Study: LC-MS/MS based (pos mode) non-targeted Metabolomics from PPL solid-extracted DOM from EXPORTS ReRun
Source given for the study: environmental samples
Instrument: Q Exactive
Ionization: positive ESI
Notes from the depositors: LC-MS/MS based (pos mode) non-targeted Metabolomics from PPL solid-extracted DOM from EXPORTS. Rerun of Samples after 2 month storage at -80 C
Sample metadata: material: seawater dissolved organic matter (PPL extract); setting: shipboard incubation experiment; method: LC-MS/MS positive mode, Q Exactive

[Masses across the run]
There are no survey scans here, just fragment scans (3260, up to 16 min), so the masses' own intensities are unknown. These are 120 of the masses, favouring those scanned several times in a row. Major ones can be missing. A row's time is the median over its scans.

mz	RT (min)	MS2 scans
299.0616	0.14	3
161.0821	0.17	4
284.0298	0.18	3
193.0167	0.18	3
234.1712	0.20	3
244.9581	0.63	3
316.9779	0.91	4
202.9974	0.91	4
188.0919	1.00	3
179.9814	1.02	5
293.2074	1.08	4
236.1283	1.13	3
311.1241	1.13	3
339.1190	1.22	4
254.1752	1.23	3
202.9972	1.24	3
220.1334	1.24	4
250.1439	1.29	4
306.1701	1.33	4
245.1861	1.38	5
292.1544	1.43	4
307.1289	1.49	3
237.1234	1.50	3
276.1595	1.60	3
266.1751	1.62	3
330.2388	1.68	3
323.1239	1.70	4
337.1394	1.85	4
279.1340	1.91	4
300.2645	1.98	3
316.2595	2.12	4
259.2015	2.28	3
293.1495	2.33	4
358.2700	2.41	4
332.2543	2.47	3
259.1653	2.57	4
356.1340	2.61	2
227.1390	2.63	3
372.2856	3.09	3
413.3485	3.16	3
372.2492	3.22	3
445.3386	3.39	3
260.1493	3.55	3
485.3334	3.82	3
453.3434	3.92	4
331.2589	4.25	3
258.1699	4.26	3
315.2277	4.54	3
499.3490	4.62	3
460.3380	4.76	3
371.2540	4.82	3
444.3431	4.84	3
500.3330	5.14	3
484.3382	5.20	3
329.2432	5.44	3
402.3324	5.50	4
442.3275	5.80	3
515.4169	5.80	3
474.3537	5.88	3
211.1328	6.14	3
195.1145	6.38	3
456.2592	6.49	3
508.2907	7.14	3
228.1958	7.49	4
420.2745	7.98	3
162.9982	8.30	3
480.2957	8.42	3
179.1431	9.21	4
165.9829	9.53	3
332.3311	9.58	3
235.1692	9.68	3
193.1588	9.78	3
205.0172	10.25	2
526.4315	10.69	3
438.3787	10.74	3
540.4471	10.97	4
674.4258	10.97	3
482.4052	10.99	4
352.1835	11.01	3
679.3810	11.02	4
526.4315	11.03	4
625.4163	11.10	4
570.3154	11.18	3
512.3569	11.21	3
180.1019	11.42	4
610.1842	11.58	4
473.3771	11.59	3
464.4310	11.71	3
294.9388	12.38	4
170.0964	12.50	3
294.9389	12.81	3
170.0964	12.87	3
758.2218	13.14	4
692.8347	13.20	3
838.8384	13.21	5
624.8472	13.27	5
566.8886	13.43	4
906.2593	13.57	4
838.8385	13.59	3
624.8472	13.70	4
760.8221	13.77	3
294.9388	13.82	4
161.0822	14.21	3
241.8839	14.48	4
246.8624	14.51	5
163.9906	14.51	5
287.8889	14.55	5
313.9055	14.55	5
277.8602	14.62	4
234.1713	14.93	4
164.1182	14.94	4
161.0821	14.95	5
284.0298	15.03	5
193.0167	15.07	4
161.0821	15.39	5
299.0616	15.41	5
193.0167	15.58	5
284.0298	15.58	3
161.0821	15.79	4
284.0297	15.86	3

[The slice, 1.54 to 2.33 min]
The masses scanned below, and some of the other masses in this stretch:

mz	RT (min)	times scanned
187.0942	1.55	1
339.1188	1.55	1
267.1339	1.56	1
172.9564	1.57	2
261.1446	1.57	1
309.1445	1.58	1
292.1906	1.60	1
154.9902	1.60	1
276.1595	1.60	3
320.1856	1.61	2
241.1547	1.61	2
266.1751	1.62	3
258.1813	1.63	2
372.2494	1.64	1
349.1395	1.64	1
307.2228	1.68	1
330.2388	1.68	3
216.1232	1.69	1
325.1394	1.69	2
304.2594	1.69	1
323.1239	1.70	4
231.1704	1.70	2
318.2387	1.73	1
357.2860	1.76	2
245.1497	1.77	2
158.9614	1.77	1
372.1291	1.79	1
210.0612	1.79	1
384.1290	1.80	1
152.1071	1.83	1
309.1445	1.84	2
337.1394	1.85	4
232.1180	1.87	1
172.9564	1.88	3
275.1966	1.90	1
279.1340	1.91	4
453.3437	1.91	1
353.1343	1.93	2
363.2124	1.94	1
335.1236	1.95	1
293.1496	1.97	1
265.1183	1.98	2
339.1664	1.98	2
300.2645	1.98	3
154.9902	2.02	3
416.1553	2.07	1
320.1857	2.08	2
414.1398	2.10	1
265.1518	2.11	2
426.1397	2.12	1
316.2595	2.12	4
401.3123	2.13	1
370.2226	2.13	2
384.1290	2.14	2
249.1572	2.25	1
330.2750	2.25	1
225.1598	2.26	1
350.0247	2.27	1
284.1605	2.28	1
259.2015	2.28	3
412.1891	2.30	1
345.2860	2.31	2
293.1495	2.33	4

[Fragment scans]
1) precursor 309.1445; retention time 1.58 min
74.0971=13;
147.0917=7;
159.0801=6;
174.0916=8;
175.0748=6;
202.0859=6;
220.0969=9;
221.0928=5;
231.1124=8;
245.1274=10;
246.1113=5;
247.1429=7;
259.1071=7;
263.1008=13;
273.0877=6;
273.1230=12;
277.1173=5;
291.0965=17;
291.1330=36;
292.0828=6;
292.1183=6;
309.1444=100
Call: Fragments: 220.0969 C12H14NO3+, 202.0859 C12H12NO2+, 175.0748 C11H11O2+, 174.0916 C11H12NO+, 147.0917 C9H11N2+, 74.0971 C4H12N+. Composition C15H21N2O5+; not identified further.

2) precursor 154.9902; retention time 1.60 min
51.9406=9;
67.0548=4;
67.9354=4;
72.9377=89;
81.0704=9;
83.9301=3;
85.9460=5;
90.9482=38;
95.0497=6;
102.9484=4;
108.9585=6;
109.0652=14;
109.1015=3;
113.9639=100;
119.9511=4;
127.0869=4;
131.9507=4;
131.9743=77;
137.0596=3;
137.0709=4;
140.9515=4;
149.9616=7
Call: Likely inorganic or metal-containing ion.

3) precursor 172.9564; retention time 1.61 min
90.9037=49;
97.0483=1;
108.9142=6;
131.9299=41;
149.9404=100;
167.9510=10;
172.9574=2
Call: Likely inorganic or metal-containing ion.

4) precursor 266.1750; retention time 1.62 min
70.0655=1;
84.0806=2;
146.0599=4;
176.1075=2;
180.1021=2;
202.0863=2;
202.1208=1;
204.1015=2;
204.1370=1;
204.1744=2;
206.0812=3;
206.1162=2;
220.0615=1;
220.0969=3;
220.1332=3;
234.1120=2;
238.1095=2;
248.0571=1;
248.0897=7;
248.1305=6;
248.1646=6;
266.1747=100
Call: Tentative composition C15H24NO3+.

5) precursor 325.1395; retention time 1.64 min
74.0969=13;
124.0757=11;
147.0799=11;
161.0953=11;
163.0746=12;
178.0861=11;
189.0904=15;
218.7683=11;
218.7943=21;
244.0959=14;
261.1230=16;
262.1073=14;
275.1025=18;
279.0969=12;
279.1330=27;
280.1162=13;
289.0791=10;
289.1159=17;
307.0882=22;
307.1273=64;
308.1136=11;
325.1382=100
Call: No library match. No confident formula. Neutral losses: NH3 to 308.1136, CH2O2 + H2O to 261.1230. By mass alone: 124.0757 C7H10NO+, 74.0969 C4H12N+.

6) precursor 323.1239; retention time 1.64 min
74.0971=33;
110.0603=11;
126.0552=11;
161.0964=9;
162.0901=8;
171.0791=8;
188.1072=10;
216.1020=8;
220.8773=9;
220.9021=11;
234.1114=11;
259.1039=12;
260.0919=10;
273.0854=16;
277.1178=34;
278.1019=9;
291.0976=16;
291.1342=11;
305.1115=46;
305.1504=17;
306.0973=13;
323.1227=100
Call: Tentative composition C15H19N2O6+. This scan alone may not settle the call.

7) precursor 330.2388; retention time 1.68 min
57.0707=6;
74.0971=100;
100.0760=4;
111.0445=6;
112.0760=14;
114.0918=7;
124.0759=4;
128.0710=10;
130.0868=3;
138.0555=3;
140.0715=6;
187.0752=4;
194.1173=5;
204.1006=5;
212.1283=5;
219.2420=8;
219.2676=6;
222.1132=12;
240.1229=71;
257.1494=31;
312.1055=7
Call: Composition C16H32N3O4+; not identified further. This scan alone may not settle the call.

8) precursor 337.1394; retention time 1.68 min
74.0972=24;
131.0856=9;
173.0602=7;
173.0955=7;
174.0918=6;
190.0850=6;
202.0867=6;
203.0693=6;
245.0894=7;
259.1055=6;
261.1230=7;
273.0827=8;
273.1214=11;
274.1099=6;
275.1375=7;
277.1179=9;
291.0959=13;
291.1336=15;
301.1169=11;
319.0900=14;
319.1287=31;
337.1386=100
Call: Assigned product ions: 202.0867 C12H12NO2+, 174.0918 C11H12NO+, 173.0602 C11H9O2+, 131.0856 C10H11+, 74.0972 C4H12N+. Tentative composition C16H21N2O6+.

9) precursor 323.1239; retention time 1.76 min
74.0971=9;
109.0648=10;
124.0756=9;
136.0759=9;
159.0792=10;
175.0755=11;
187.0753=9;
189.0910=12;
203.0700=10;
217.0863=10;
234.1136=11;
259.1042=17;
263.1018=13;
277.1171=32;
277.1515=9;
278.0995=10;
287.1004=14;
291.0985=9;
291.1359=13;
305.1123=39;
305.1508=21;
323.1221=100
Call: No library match. No confident formula. Neutral losses: CH4O to 291.0985. By mass alone: 136.0759 C8H10NO+, 124.0756 C7H10NO+, 109.0648 C7H9O+, 74.0971 C4H12N+.

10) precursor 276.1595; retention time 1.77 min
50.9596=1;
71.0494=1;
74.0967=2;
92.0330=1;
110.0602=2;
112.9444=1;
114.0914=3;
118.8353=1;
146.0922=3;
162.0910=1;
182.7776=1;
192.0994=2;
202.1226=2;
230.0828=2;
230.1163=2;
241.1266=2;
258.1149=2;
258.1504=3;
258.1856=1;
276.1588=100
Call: Assigned ions: 258.1504 C16H20NO2+, 114.0914 C6H12NO+. Tentative composition C16H22NO3+.

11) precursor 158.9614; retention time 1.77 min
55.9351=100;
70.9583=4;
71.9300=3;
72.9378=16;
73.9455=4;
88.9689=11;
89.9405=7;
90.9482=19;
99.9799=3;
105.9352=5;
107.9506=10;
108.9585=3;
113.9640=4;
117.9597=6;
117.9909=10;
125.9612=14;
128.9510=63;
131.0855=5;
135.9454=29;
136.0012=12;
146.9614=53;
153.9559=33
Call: Likely salt cluster ion.

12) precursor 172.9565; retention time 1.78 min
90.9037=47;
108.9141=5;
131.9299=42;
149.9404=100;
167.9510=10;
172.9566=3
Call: Likely inorganic or metal-containing ion.

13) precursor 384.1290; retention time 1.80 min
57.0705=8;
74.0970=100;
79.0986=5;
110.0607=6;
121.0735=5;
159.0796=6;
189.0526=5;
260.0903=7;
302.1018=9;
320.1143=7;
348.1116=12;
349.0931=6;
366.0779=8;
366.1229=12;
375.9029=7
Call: Tentative composition C17H22NO9+. This scan alone may not settle the call.

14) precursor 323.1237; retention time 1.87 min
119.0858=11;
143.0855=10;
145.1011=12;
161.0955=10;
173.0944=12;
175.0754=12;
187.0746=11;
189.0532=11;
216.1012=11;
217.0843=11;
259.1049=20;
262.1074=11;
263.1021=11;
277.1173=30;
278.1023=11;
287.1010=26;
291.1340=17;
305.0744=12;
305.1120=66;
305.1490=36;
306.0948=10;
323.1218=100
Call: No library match. No confident formula. Neutral losses: CH3NO to 278.1023. By mass alone: 145.1011 C11H13+, 143.0855 C11H11+, 119.0858 C9H11+.

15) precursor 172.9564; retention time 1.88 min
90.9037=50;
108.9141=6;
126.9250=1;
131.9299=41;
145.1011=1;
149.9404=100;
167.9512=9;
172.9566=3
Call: Likely inorganic or metal-containing ion.

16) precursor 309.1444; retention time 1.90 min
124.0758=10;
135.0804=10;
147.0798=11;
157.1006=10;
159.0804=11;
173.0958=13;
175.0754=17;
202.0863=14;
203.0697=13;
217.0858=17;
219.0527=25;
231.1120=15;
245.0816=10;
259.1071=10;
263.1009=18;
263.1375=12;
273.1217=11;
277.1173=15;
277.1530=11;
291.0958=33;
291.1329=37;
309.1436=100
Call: Composition C15H21N2O5+; not identified further. This scan alone may not settle the call.

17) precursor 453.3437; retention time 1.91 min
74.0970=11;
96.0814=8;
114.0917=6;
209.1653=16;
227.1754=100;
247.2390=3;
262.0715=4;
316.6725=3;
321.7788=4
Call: Peaks explained: 227.1754 C12H23N2O2+, 209.1653 C12H21N2O+, 114.0917 C6H12NO+, 96.0814 C6H10N+, 74.0970 C4H12N+. Tentative composition C24H45N4O4+.

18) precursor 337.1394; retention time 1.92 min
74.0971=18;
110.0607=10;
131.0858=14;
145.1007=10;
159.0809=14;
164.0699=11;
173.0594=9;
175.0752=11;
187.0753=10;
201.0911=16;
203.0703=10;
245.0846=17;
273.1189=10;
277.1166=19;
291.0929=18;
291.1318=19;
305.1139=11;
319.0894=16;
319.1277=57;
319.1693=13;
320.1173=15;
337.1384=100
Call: Assigned product ions: 201.0911 C13H13O2+, 159.0809 C11H11O+, 131.0858 C10H11+, 74.0971 C4H12N+. Tentative composition C16H21N2O6+.

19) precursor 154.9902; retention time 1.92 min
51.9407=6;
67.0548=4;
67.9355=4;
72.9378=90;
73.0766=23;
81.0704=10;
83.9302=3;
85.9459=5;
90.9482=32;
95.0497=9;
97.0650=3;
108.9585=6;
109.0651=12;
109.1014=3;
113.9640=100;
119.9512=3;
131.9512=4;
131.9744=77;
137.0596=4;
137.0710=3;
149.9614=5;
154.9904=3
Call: Likely inorganic or metal-containing ion.

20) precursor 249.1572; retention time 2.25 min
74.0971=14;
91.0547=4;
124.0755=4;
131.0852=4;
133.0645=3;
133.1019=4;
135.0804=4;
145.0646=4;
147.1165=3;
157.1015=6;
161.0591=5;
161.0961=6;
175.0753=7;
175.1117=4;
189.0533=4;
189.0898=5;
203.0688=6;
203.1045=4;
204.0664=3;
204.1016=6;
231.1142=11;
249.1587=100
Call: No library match. No confident formula.

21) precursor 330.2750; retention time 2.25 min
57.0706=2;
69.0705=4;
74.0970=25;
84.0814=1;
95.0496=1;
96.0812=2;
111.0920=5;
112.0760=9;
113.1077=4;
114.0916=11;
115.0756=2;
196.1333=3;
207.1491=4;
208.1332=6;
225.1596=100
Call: Tentative composition C17H36N3O3+. Another ion of the same compound would help confirm this. Much of the strong signal is not assigned to this ion.

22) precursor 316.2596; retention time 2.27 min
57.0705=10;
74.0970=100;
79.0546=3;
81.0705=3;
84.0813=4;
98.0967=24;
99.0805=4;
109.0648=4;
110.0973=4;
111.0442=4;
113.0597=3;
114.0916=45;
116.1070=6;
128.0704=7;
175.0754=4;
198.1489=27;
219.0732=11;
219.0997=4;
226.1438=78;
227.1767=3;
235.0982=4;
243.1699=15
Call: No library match. Tentative formulas, best first: C16H34N3O3+ 0.38. By mass alone: 116.1070 C6H14NO+, 114.0916 C6H12NO+, 98.0967 C6H12N+, 74.0970 C4H12N+, 57.0705 C4H9+.

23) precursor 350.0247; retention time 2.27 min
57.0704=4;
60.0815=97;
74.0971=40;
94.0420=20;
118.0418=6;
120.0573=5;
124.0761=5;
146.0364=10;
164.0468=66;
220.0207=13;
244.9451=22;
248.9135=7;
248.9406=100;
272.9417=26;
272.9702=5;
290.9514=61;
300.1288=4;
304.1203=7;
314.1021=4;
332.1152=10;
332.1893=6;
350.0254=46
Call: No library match. No confident formula. Neutral losses: C3H9N to 290.9514. By mass alone: 74.0971 C4H12N+.

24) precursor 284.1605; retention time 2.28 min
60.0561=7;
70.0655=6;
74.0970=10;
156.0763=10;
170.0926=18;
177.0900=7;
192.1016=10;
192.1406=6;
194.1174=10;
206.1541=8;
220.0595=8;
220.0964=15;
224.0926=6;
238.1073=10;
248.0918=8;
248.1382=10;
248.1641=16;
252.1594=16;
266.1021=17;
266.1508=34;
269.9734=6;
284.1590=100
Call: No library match. No confident formula. Neutral losses: H2O to 266.1508. By mass alone: 170.0926 C7H12N3O2+, 74.0970 C4H12N+, 70.0655 C4H8N+.

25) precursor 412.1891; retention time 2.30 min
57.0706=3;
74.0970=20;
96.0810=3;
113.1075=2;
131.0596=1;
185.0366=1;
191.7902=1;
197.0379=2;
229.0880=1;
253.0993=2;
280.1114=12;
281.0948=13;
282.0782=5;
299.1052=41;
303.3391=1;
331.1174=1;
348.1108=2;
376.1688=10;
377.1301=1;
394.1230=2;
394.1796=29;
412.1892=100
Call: Probably not a sample metabolite as such: iron adduct ion, FeC18H34N3O4+.

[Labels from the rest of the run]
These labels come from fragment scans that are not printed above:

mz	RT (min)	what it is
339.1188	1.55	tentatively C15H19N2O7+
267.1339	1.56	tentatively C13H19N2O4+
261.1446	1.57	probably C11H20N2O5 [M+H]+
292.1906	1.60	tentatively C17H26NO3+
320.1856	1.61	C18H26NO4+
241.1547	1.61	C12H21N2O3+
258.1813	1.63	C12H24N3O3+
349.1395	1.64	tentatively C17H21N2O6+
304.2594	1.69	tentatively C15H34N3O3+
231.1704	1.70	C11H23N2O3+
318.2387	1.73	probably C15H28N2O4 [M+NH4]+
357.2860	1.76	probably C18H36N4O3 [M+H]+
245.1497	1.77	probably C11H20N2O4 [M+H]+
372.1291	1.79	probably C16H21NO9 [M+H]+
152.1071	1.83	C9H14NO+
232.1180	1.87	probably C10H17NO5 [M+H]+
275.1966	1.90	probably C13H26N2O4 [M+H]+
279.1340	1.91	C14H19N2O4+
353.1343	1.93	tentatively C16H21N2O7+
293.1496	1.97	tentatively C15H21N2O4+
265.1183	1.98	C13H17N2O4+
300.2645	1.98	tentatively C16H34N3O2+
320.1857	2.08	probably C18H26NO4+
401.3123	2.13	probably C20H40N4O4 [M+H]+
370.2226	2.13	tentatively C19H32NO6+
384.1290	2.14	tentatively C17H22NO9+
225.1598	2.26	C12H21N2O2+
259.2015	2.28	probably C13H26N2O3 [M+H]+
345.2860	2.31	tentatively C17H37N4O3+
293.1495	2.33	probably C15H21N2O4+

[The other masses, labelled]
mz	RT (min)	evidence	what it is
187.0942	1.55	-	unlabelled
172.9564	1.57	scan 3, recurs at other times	probably an inorganic or metal-containing ion (perhaps background, or a peak's tail)
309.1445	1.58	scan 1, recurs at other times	probably C15H21N2O5+ (perhaps background, or a peak's tail)
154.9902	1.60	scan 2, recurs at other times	probably an inorganic or metal-containing ion (perhaps background, or a peak's tail)
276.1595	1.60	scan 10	tentatively C16H22NO3+
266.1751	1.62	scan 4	tentatively C15H24NO3+
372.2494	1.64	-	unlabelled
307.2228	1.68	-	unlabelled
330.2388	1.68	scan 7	probably C16H32N3O4+
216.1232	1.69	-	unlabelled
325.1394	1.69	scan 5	unlabelled
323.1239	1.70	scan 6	tentatively C15H19N2O6+
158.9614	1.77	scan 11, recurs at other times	probably a salt cluster ion (perhaps background, or a peak's tail)
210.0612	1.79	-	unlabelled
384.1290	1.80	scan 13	tentatively C17H22NO9+
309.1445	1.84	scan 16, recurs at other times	probably C15H21N2O5+ (perhaps background, or a peak's tail)
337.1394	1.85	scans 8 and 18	tentatively C16H21N2O6+
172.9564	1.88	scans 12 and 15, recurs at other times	probably an inorganic or metal-containing ion (perhaps background, or a peak's tail)
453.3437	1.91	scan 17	tentatively C24H45N4O4+
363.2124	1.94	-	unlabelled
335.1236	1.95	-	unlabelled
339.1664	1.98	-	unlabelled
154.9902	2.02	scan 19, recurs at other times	probably an inorganic or metal-containing ion (perhaps background, or a peak's tail)
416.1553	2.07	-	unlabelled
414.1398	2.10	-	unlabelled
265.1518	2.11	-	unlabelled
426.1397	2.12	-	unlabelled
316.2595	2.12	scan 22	unlabelled
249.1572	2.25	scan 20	unlabelled
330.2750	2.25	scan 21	tentatively C17H36N3O3+ (the spectrum may be mixed)
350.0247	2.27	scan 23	unlabelled
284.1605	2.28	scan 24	unlabelled
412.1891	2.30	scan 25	probably an iron adduct ion